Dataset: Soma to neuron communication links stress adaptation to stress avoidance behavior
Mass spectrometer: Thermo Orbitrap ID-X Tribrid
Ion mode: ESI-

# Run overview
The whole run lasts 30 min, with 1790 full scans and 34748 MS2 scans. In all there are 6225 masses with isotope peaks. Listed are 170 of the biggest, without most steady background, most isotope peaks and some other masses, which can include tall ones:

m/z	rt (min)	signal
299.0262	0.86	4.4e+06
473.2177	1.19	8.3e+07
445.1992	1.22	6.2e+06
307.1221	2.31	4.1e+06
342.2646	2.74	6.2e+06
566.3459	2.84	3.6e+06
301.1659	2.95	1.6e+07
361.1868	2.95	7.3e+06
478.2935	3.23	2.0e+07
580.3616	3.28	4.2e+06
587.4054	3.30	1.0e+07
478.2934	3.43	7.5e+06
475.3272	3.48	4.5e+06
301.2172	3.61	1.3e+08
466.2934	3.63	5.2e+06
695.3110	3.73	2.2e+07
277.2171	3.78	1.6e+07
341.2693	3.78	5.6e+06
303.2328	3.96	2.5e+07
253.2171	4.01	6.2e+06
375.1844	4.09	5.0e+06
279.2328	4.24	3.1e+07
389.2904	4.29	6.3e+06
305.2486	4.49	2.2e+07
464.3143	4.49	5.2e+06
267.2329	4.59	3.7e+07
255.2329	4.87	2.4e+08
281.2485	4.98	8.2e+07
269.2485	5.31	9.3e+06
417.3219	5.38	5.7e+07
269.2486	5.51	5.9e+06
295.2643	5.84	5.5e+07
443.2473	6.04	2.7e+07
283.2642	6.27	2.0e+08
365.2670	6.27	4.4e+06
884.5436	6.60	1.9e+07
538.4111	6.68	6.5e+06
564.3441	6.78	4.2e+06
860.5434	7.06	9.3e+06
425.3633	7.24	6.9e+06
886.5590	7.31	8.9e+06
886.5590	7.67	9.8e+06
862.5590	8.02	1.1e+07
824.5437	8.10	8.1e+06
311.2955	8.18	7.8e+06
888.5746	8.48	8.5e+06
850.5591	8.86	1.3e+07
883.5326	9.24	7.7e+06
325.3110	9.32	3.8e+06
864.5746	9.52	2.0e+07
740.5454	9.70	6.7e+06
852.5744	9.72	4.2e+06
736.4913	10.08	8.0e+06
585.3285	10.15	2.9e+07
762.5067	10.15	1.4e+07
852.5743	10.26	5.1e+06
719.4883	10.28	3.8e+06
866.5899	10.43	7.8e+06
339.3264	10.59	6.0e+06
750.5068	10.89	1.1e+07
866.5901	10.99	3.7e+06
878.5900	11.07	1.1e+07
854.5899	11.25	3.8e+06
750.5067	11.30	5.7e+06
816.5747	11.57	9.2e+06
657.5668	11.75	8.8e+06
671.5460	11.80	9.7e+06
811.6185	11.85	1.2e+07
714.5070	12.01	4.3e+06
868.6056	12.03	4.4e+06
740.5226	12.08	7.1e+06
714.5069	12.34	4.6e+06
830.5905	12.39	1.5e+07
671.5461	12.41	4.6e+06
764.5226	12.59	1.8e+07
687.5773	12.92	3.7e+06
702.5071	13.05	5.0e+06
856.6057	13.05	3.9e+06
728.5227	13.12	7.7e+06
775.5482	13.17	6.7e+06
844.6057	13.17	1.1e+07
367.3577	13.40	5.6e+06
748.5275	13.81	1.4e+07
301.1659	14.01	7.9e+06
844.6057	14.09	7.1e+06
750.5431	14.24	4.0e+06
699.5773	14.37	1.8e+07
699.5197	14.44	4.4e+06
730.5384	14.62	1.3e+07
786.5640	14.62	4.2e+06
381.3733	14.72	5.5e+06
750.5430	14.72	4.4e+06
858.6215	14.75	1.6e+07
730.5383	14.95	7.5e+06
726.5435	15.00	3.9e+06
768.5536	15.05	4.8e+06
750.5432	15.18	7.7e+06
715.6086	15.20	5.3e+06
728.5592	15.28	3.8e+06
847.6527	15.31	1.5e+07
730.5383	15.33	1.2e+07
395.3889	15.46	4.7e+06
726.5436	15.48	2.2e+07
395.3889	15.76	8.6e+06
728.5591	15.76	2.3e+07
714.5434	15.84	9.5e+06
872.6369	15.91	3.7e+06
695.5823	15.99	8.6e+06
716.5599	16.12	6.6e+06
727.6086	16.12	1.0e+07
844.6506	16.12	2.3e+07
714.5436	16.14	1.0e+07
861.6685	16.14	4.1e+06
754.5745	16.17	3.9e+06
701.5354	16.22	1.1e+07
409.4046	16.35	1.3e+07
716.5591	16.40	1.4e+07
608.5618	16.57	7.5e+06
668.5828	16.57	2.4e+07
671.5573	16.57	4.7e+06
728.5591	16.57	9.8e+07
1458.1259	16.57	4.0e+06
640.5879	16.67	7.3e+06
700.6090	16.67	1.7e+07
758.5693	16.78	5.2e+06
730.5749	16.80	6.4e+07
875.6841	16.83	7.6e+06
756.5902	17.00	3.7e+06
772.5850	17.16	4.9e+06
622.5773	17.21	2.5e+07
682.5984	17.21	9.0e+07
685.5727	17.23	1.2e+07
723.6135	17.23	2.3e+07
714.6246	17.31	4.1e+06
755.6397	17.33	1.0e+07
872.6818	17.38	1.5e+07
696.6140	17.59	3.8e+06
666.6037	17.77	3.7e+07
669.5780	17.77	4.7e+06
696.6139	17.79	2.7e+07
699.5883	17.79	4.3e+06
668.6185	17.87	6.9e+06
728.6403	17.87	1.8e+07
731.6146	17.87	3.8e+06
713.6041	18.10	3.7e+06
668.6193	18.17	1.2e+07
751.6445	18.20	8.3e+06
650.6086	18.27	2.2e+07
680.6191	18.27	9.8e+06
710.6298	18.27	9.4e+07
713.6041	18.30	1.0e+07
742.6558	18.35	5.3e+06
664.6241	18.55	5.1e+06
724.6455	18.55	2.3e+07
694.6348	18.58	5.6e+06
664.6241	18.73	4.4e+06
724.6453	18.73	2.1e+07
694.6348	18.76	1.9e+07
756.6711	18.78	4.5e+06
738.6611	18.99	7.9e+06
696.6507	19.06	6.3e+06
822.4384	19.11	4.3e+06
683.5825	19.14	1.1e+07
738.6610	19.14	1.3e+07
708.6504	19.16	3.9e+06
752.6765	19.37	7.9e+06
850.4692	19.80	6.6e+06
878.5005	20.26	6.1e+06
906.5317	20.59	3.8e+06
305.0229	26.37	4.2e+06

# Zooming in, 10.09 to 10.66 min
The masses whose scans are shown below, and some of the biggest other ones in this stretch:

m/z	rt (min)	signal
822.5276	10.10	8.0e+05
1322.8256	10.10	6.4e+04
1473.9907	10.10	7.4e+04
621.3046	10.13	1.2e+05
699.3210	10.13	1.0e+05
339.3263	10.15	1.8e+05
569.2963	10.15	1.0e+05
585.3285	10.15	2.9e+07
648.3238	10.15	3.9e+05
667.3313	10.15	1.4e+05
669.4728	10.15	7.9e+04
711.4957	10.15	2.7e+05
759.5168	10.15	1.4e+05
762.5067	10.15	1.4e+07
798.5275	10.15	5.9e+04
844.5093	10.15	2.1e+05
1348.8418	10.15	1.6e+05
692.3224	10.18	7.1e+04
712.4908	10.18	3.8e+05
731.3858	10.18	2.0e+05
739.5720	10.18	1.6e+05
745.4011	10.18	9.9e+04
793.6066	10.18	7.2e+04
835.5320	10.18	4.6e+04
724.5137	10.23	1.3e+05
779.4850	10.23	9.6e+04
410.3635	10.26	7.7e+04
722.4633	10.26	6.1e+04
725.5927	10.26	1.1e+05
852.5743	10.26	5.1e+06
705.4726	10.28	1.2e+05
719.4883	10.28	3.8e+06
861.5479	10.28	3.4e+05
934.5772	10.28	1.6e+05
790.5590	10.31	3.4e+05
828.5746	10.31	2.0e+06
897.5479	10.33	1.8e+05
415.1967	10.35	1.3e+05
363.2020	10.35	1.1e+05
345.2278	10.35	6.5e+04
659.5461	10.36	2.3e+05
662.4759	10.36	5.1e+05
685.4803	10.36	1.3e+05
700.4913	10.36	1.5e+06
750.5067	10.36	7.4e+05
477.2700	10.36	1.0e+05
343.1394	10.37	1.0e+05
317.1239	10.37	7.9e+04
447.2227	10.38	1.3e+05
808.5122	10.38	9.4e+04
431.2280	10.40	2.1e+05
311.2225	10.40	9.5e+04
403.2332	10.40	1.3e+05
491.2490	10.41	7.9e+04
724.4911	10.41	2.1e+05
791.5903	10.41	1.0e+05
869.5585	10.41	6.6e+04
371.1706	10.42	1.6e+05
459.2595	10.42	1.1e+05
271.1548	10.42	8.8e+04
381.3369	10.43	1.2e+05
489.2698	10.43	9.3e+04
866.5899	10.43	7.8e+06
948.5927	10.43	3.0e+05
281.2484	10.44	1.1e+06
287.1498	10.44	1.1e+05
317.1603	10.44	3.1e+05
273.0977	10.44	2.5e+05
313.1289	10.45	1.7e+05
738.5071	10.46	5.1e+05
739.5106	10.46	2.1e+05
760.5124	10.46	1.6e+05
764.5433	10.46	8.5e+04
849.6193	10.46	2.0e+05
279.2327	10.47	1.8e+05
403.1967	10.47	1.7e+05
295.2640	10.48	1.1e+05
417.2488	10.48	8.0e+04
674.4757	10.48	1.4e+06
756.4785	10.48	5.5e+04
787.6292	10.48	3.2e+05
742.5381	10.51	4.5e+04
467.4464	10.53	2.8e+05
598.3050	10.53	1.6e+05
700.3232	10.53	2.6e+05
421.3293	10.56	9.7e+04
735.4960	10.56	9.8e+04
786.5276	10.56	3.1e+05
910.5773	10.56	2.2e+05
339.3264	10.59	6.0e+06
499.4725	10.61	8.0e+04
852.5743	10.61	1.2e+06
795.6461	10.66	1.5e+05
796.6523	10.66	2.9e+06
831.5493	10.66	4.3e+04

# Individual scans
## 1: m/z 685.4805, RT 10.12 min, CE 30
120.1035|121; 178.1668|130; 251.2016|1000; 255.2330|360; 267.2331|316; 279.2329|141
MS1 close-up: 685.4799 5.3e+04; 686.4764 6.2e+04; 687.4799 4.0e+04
Likely formula C38H71O8P ([M-H]-, ion C38H70O8P-). Estimated probability 0.98.
Possible structures for C38H71O8P [M-H]- (probability):
  16% CCCC=CCC=CCCCCCCCC(=O)OC(COC(=O)CCCCCCCCCCCCCCCC)COP(=O)(O)OCC
  9% CCCC=CCC=CCCCCCCCC(=O)OC(COC(=O)CCCCCCCCCCCCCCCCC)COP(=O)(O)OC
  75% none of these
Peak assignments:
  m/z 251.2016 C16H27O2-
  m/z 255.2330 C16H31O2-
  m/z 267.2331 C17H31O2-
  m/z 279.2329 C18H31O2-

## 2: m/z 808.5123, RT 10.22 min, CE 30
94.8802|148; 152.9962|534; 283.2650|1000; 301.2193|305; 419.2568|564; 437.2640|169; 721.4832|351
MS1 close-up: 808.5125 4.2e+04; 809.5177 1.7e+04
Ion formula C44H75NO10P-; adduct and structure open. Estimated probability 1.00.
Peak assignments:
  m/z 152.9962 C3H6O5P-
  m/z 283.2650 C18H35O2-
  m/z 419.2568 C21H40O6P-

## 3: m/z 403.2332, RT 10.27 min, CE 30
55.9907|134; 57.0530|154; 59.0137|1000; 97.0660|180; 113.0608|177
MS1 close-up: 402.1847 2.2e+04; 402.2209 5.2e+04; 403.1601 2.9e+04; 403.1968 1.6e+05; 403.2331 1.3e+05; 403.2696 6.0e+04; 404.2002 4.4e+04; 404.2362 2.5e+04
Ion formula C20H35O8-; adduct and structure open. Estimated probability 0.92.
Peak assignments:
  m/z 59.0137 C2H3O2-
  m/z 97.0660 C6H9O-
  m/z 113.0608 C6H9O2-

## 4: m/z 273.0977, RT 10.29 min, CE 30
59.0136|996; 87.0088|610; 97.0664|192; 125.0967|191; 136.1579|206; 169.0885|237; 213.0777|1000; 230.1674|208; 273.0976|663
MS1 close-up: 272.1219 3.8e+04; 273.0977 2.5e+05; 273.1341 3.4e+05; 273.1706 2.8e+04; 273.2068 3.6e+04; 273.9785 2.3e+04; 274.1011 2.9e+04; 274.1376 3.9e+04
Ion formula C12H17O7-; adduct and structure open. Estimated probability 0.99.
Peak assignments:
  m/z 59.0136 C2H3O2-
  m/z 87.0088 C3H3O3-
  m/z 97.0664 C6H9O-
  m/z 125.0967 C8H13O-
  m/z 213.0777 C10H13O5-
  m/z 273.0976 precursor

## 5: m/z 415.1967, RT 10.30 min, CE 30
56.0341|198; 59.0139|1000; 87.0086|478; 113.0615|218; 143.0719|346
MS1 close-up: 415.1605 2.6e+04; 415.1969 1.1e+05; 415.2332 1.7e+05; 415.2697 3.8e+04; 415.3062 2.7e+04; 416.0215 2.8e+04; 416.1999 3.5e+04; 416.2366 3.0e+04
Ion formula C20H31O9-; adduct and structure open. Estimated probability 0.92.
Peak assignments:
  m/z 59.0139 C2H3O2-
  m/z 87.0086 C3H3O3-
  m/z 113.0615 C6H9O2-
  m/z 143.0719 C7H11O3-

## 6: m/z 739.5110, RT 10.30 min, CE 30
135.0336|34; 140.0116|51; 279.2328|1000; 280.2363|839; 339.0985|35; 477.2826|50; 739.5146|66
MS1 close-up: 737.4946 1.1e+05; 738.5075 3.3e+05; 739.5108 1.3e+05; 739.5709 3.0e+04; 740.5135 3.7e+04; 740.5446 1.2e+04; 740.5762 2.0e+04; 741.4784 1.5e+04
Lipid PE 36:4 (C41H74NO8P, [M-H]-); chains and positions are not fixed. The selected precursor is its M+1 isotope peak. Estimated probability 0.91.

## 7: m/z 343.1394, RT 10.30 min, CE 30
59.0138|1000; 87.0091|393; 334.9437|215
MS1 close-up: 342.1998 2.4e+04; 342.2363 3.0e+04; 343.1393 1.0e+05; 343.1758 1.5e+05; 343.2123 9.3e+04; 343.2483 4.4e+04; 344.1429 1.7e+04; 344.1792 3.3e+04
Ion formula C16H23O8-; adduct and structure open. Estimated probability 0.96.
Peak assignments:
  m/z 59.0138 C2H3O2-
  m/z 87.0091 C3H3O3-

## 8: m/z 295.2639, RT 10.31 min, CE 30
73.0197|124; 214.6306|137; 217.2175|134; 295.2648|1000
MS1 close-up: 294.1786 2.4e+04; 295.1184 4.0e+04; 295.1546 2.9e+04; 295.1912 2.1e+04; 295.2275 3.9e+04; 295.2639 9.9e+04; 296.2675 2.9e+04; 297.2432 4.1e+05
Best ion formula, uncertain: C19H35O2-. This scan alone may not settle the call. The spectrum may be mixed.

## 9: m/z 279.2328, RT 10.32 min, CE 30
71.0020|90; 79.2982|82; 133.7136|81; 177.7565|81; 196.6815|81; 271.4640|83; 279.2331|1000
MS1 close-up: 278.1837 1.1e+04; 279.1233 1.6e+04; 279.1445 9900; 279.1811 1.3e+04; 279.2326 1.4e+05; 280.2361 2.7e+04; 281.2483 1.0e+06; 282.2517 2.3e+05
Ion formula C18H31O2-; adduct and structure open. May be an in-source fragment.

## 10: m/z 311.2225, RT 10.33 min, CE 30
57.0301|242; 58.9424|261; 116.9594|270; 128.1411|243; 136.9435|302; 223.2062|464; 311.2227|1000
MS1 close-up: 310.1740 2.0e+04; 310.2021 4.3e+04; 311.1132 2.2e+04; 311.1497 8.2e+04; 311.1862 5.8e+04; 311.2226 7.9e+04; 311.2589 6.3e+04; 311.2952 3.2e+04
Best ion formula, uncertain: C18H31O4-. The spectrum may be mixed.

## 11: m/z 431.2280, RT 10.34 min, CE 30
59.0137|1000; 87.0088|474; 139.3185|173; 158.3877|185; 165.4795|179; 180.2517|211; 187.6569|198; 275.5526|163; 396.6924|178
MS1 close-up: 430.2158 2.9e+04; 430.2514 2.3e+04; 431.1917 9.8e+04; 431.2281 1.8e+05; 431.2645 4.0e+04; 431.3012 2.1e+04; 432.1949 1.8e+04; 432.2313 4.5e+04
Best ion formula, uncertain: C21H35O9-. Estimated probability 0.78.
Peak assignments:
  m/z 59.0137 C2H3O2-
  m/z 87.0088 C3H3O3-

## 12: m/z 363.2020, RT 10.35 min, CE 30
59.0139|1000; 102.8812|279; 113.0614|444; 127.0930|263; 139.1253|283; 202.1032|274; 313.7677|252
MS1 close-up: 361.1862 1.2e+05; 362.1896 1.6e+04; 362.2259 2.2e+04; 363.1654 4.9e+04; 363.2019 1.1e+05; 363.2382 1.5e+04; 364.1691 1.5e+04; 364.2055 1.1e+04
Ion formula C17H31O8-; adduct and structure open. This scan alone may not settle the call. Estimated probability 0.95.
Peak assignments:
  m/z 59.0139 C2H3O2-
  m/z 113.0614 C6H9O2-

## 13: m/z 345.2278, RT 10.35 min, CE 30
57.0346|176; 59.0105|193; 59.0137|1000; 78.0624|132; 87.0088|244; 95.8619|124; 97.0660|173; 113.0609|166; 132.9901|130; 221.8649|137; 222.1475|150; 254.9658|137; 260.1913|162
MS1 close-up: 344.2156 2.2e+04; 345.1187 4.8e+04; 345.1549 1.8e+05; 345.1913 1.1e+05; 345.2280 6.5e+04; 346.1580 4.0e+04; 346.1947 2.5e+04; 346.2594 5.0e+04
Ion formula C18H33O6-; adduct and structure open. This scan alone may not settle the call. Estimated probability 0.95. The spectrum may be mixed.
Peak assignments:
  m/z 57.0346 C3H5O-
  m/z 59.0137 C2H3O2-
  m/z 87.0088 C3H3O3-
  m/z 97.0660 C6H9O-
  m/z 113.0609 C6H9O2-

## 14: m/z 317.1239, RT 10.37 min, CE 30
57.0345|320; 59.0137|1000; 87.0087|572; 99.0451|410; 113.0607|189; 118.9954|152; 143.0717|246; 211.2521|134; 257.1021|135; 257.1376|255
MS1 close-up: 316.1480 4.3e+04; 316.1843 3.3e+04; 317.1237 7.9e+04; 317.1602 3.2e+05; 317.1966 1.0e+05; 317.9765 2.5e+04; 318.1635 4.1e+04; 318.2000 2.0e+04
Best ion formula, uncertain: C14H21O8-. Estimated probability 0.57. The spectrum may be mixed.
Peak assignments:
  m/z 57.0345 C3H5O-
  m/z 59.0137 C2H3O2-
  m/z 87.0087 C3H3O3-
  m/z 99.0451 C5H7O2-
  m/z 113.0607 C6H9O2-
  m/z 143.0717 C7H11O3-
  m/z 257.1021 C12H17O6-

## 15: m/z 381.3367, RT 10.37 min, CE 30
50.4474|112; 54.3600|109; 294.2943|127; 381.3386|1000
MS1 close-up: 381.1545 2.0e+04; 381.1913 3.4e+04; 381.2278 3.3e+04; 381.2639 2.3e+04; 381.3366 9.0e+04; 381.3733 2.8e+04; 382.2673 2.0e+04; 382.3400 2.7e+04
Ion formula C24H45O3-; adduct and structure open. This scan alone may not settle the call. The spectrum may be mixed.

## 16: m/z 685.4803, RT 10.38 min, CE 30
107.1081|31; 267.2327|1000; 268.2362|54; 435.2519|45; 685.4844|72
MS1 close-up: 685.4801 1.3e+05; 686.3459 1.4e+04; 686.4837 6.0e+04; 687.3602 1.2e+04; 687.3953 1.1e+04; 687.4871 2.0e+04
Ion formula C38H70O8P-; adduct and structure open. Estimated probability 0.94.
Possible structures for C38H71O8P [M-H]- (probability):
  15% CCCCCCC=CCCCCCCCC(=O)OCC(COP(=O)(O)OCC)OC(=O)CCCCCCCC=CCCCCCCC
  11% CCCCCCCC=CCCCCCCCC(=O)OCC(COP(=O)(O)OC)OC(=O)CCCCCCCC=CCCCCCCC
  74% none of these
Peak assignments:
  m/z 267.2327 C17H31O2-
  m/z 435.2519 C21H40O7P-
  m/z 685.4844 precursor

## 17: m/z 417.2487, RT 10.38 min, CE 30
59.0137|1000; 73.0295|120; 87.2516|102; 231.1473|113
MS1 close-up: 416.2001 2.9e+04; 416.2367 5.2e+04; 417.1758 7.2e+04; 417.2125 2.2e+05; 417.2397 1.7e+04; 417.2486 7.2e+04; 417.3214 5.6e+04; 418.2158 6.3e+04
Best ion formula, uncertain: C21H37O8-. Estimated probability 0.90. The spectrum may be mixed.
Peak assignments:
  m/z 59.0137 C2H3O2-
  m/z 73.0295 C3H5O2-

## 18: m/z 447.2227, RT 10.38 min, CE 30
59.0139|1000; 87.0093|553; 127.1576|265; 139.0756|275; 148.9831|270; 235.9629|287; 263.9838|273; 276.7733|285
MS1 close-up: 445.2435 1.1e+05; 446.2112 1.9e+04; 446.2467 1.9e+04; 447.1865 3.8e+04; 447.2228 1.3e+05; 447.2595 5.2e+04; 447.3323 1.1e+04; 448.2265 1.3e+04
Best ion formula, uncertain: C21H35O10-. Estimated probability 0.64.
Peak assignments:
  m/z 59.0139 C2H3O2-
  m/z 87.0093 C3H3O3-
  m/z 139.0756 C8H11O2-

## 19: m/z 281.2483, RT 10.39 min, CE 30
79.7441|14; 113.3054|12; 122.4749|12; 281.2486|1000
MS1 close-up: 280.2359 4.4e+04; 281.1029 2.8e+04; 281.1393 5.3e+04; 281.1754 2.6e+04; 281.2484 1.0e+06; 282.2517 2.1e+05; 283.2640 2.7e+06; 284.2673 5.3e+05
Ion formula C18H33O2-; adduct and structure open. This scan alone may not settle the call.

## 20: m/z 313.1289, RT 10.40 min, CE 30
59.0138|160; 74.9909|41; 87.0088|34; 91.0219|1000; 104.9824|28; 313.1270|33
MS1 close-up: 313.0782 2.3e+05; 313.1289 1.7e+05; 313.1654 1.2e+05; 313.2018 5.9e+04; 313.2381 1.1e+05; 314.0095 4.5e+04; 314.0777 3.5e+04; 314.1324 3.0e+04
Best ion formula, uncertain: C15H21O7-. This scan alone may not settle the call. Some main peaks are unassigned, so the spectrum may be mixed. The spectrum may be mixed.

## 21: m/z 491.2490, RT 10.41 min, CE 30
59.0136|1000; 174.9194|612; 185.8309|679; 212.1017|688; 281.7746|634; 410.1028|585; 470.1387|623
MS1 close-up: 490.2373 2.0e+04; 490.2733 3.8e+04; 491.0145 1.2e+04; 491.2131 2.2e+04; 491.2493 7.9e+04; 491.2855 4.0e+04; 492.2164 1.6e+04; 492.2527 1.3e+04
Ion formula C23H39O11-; adduct and structure open. This scan alone may not settle the call. Some main peaks are unassigned, so the spectrum may be mixed. The spectrum may be mixed.

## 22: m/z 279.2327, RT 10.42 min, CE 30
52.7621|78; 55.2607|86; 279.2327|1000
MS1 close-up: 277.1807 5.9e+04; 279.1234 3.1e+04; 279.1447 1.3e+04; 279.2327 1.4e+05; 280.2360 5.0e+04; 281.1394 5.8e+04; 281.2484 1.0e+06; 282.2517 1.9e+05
Ion formula C18H31O2-; adduct and structure open. May be an in-source fragment.

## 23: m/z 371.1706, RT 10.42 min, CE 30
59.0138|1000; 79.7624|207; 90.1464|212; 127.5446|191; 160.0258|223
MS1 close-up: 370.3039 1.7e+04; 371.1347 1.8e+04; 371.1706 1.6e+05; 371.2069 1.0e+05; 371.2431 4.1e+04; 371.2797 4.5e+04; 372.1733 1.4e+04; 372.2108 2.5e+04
Ion formula C18H27O8-; adduct and structure open. This scan alone may not settle the call. Estimated probability 0.93. The spectrum may be mixed.
Peak assignments:
  m/z 59.0138 C2H3O2-

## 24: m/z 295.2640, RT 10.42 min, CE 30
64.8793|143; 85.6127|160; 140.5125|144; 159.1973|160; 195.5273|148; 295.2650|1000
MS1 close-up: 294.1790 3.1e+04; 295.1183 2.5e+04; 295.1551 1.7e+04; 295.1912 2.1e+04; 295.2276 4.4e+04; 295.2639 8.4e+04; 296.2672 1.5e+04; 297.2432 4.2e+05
Best ion formula, uncertain: C19H35O2-. This scan alone may not settle the call. The spectrum may be mixed.

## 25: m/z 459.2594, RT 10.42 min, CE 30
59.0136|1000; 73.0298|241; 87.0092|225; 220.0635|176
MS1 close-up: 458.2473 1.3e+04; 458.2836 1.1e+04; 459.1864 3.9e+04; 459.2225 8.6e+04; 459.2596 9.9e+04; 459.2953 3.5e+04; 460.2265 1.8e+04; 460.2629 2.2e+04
Best ion formula, uncertain: C23H39O9-. Estimated probability 0.61. The spectrum may be mixed.
Peak assignments:
  m/z 59.0136 C2H3O2-
  m/z 73.0298 C3H5O2-
  m/z 87.0092 C3H3O3-

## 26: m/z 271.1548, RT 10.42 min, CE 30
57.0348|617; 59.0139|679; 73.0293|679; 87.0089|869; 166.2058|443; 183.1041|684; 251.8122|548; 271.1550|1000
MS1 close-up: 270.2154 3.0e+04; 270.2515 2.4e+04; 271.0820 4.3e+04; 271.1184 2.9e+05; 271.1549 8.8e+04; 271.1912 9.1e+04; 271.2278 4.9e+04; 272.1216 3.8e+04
Best ion formula, uncertain: C14H23O5-. Estimated probability 0.61. The spectrum may be mixed.
Peak assignments:
  m/z 57.0348 C3H5O-
  m/z 59.0139 C2H3O2-
  m/z 73.0293 C3H5O2-
  m/z 87.0089 C3H3O3-
  m/z 271.1550 precursor

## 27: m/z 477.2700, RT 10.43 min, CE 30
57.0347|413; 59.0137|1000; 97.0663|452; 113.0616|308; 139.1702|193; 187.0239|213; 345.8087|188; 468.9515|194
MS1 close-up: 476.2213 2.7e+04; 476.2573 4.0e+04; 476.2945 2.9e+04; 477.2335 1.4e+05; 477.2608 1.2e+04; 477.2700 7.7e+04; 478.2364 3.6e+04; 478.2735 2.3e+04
Best ion formula, uncertain: C23H41O10-. Another ion of the same compound would help confirm this. Estimated probability 0.55. The spectrum may be mixed.
Peak assignments:
  m/z 57.0347 C3H5O-
  m/z 59.0137 C2H3O2-
  m/z 97.0663 C6H9O-
  m/z 113.0616 C6H9O2-
  m/z 187.0239 C7H7O6-

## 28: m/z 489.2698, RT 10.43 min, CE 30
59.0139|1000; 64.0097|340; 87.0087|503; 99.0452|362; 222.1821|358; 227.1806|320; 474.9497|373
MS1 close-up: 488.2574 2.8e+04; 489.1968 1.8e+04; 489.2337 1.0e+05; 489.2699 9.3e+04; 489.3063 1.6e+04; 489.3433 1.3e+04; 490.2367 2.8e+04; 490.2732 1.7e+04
Best ion formula, uncertain: C24H41O10-. Another ion of the same compound would help confirm this. Estimated probability 0.85. The spectrum may be mixed.
Peak assignments:
  m/z 59.0139 C2H3O2-
  m/z 87.0087 C3H3O3-
  m/z 99.0452 C5H7O2-
  m/z 227.1806 C17H23-

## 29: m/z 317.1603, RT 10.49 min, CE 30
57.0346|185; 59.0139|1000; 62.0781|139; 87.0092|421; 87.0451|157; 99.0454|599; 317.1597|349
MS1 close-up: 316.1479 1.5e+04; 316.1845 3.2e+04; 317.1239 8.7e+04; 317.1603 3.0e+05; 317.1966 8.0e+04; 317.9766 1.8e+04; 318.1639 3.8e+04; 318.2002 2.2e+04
Ion formula C15H25O7-; adduct and structure open. Estimated probability 0.92.
Peak assignments:
  m/z 57.0346 C3H5O-
  m/z 59.0139 C2H3O2-
  m/z 87.0092 C3H3O3-
  m/z 87.0451 C4H7O2-
  m/z 99.0454 C5H7O2-
  m/z 317.1597 precursor

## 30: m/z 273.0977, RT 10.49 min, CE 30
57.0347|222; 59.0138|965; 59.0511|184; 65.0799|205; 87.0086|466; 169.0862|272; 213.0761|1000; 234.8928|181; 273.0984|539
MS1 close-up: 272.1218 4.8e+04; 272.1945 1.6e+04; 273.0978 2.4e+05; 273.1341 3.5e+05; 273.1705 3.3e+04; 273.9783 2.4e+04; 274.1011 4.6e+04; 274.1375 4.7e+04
Ion formula C12H17O7-; adduct and structure open. Estimated probability 0.99.
Peak assignments:
  m/z 57.0347 C3H5O-
  m/z 59.0138 C2H3O2-
  m/z 59.0511 C3H7O-
  m/z 87.0086 C3H3O3-
  m/z 169.0862 C9H13O3-
  m/z 213.0761 C10H13O5-
  m/z 273.0984 precursor

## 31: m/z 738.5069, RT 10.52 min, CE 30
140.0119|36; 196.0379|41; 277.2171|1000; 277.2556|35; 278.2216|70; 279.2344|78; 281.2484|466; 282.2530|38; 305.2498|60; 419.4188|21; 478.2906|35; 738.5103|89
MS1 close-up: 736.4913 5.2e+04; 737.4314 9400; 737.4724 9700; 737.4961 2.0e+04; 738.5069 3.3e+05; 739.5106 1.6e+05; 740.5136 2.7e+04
PE 18:1_18:3, C41H74NO8P, [M-H]-; phosphatidylethanolamine by its class-specific fragments. Double-bond positions are not determined.
Peak assignments:
  m/z 196.0379 C5H11NO5P-
  m/z 277.2171 C18H29O2-
  m/z 281.2484 C18H33O2-
  m/z 738.5103 precursor

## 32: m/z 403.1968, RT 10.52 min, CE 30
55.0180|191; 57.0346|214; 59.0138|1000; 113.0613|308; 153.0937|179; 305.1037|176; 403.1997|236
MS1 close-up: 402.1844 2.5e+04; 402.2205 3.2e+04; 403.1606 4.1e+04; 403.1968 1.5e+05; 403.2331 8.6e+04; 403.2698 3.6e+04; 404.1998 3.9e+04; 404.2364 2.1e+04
Ion formula C19H31O9-; adduct and structure open. Estimated probability 0.97.
Peak assignments:
  m/z 55.0180 C3H3O-
  m/z 57.0346 C3H5O-
  m/z 59.0138 C2H3O2-
  m/z 113.0613 C6H9O2-
  m/z 305.1037 C16H17O6-
  m/z 403.1997 precursor

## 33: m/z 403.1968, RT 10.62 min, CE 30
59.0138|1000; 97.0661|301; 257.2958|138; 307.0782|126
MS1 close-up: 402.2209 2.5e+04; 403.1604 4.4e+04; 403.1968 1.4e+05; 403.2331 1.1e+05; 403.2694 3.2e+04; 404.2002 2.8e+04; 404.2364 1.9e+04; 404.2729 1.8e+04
Best ion formula, uncertain: C19H31O9-. Estimated probability 0.89. The spectrum may be mixed.
Peak assignments:
  m/z 59.0138 C2H3O2-
  m/z 97.0661 C6H9O-

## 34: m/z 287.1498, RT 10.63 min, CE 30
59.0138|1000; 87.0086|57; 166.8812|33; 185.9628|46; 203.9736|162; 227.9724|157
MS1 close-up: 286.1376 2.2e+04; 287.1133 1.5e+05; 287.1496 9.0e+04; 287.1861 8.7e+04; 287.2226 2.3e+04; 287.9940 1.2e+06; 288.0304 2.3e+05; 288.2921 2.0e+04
Best ion formula, uncertain: C14H23O6-. Estimated probability 0.57. The spectrum may be mixed.
Peak assignments:
  m/z 59.0138 C2H3O2-
  m/z 87.0086 C3H3O3-

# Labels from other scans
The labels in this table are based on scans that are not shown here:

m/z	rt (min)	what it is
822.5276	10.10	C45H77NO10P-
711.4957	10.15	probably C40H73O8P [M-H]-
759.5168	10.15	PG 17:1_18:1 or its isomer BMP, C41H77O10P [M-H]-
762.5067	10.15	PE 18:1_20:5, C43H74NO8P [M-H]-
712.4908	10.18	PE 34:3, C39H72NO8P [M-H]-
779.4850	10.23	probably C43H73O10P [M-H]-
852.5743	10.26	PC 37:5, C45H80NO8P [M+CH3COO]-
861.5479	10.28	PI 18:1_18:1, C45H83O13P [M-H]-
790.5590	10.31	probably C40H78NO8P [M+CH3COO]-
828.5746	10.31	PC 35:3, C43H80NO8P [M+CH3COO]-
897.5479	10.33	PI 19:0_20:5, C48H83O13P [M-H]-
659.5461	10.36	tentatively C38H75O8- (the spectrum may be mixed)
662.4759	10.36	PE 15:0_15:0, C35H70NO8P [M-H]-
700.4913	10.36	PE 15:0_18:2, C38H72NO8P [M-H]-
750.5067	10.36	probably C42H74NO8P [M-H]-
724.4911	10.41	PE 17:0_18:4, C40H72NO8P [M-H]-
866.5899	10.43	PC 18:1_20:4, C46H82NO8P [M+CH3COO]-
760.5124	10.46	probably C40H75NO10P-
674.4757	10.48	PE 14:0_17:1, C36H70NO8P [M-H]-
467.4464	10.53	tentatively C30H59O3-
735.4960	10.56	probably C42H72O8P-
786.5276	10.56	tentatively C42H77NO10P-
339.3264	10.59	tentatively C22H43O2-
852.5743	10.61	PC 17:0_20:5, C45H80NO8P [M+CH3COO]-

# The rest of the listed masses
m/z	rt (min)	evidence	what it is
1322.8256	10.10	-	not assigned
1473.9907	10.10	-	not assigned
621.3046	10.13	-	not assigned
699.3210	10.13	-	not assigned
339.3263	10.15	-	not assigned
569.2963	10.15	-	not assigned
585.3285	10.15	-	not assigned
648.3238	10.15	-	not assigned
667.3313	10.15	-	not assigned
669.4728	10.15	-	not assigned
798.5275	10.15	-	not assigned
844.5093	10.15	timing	probably [M-H+CH3COONa]- of the molecule that gives 762.5067 (PE 18:1_20:5)
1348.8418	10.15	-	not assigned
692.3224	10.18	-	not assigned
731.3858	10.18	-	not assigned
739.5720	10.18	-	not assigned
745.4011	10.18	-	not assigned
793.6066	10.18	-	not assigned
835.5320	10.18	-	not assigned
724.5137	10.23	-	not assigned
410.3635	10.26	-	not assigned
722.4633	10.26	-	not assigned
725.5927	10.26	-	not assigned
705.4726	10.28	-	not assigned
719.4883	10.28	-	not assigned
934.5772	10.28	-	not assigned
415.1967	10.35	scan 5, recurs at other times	C20H31O9- (perhaps background, or a peak's tail)
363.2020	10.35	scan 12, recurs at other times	probably C17H31O8- (perhaps background, or a peak's tail)
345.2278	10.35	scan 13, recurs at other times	probably C18H33O6- (the spectrum may be mixed) (perhaps background, or a peak's tail)
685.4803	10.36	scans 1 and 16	probably C38H71O8P [M-H]-
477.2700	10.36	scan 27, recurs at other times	tentatively C23H41O10- (the spectrum may be mixed) (perhaps background, or a peak's tail)
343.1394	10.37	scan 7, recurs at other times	C16H23O8- (perhaps background, or a peak's tail)
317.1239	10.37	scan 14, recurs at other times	tentatively C14H21O8- (the spectrum may be mixed) (perhaps background, or a peak's tail)
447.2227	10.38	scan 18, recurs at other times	tentatively C21H35O10- (perhaps background, or a peak's tail)
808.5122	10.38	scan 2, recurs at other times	C44H75NO10P- (perhaps background, or a peak's tail)
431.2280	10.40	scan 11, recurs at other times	tentatively C21H35O9- (perhaps background, or a peak's tail)
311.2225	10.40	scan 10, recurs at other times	tentatively C18H31O4- (the spectrum may be mixed) (perhaps background, or a peak's tail)
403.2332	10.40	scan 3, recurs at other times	C20H35O8- (perhaps background, or a peak's tail)
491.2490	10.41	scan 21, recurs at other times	probably C23H39O11- (the spectrum may be mixed) (perhaps background, or a peak's tail)
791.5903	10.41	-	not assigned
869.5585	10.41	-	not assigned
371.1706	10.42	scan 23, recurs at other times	probably C18H27O8- (the spectrum may be mixed) (perhaps background, or a peak's tail)
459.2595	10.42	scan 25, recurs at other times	tentatively C23H39O9- (the spectrum may be mixed) (perhaps background, or a peak's tail)
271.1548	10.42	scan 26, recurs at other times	tentatively C14H23O5- (the spectrum may be mixed) (perhaps background, or a peak's tail)
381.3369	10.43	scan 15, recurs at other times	probably C24H45O3- (the spectrum may be mixed) (perhaps background, or a peak's tail)
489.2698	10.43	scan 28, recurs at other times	tentatively C24H41O10- (the spectrum may be mixed) (perhaps background, or a peak's tail)
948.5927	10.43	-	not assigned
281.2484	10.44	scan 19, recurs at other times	probably C18H33O2- (perhaps background, or a peak's tail)
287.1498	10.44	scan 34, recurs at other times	tentatively C14H23O6- (the spectrum may be mixed) (perhaps background, or a peak's tail)
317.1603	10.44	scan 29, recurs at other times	C15H25O7- (perhaps background, or a peak's tail)
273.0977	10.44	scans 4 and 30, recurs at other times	C12H17O7- (perhaps background, or a peak's tail)
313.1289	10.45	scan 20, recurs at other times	tentatively C15H21O7- (the spectrum may be mixed) (perhaps background, or a peak's tail)
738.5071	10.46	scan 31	PE 18:1_18:3, C41H74NO8P [M-H]-
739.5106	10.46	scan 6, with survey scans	probably an isotope peak of 738.5071
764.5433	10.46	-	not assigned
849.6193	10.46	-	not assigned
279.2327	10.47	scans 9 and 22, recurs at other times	probably C18H31O2- (perhaps background, or a peak's tail)
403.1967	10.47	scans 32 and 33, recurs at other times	C19H31O9- (perhaps background, or a peak's tail)
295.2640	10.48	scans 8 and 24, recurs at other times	tentatively C19H35O2- (the spectrum may be mixed) (perhaps background, or a peak's tail)
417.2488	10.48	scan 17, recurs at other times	tentatively C21H37O8- (the spectrum may be mixed) (perhaps background, or a peak's tail)
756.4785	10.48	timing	probably [M-H+CH3COONa]- of the molecule that gives 674.4757 (PE 14:0_17:1)
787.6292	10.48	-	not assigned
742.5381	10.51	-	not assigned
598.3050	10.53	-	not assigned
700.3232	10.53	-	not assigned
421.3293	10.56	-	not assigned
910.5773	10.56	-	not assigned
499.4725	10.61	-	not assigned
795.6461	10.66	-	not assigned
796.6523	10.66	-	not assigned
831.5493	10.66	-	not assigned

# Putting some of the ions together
- At 10.15 min, 2 masses probably come from one molecule, PE 18:1_20:5 (C43H74NO8P): 762.5067 [M-H]- and 844.5093 [M-H+CH3COONa]-.
- At 10.48 min, 2 masses probably come from one molecule, PE 14:0_17:1 (C36H70NO8P): 674.4757 [M-H]- and 756.4785 [M-H+CH3COONa]-.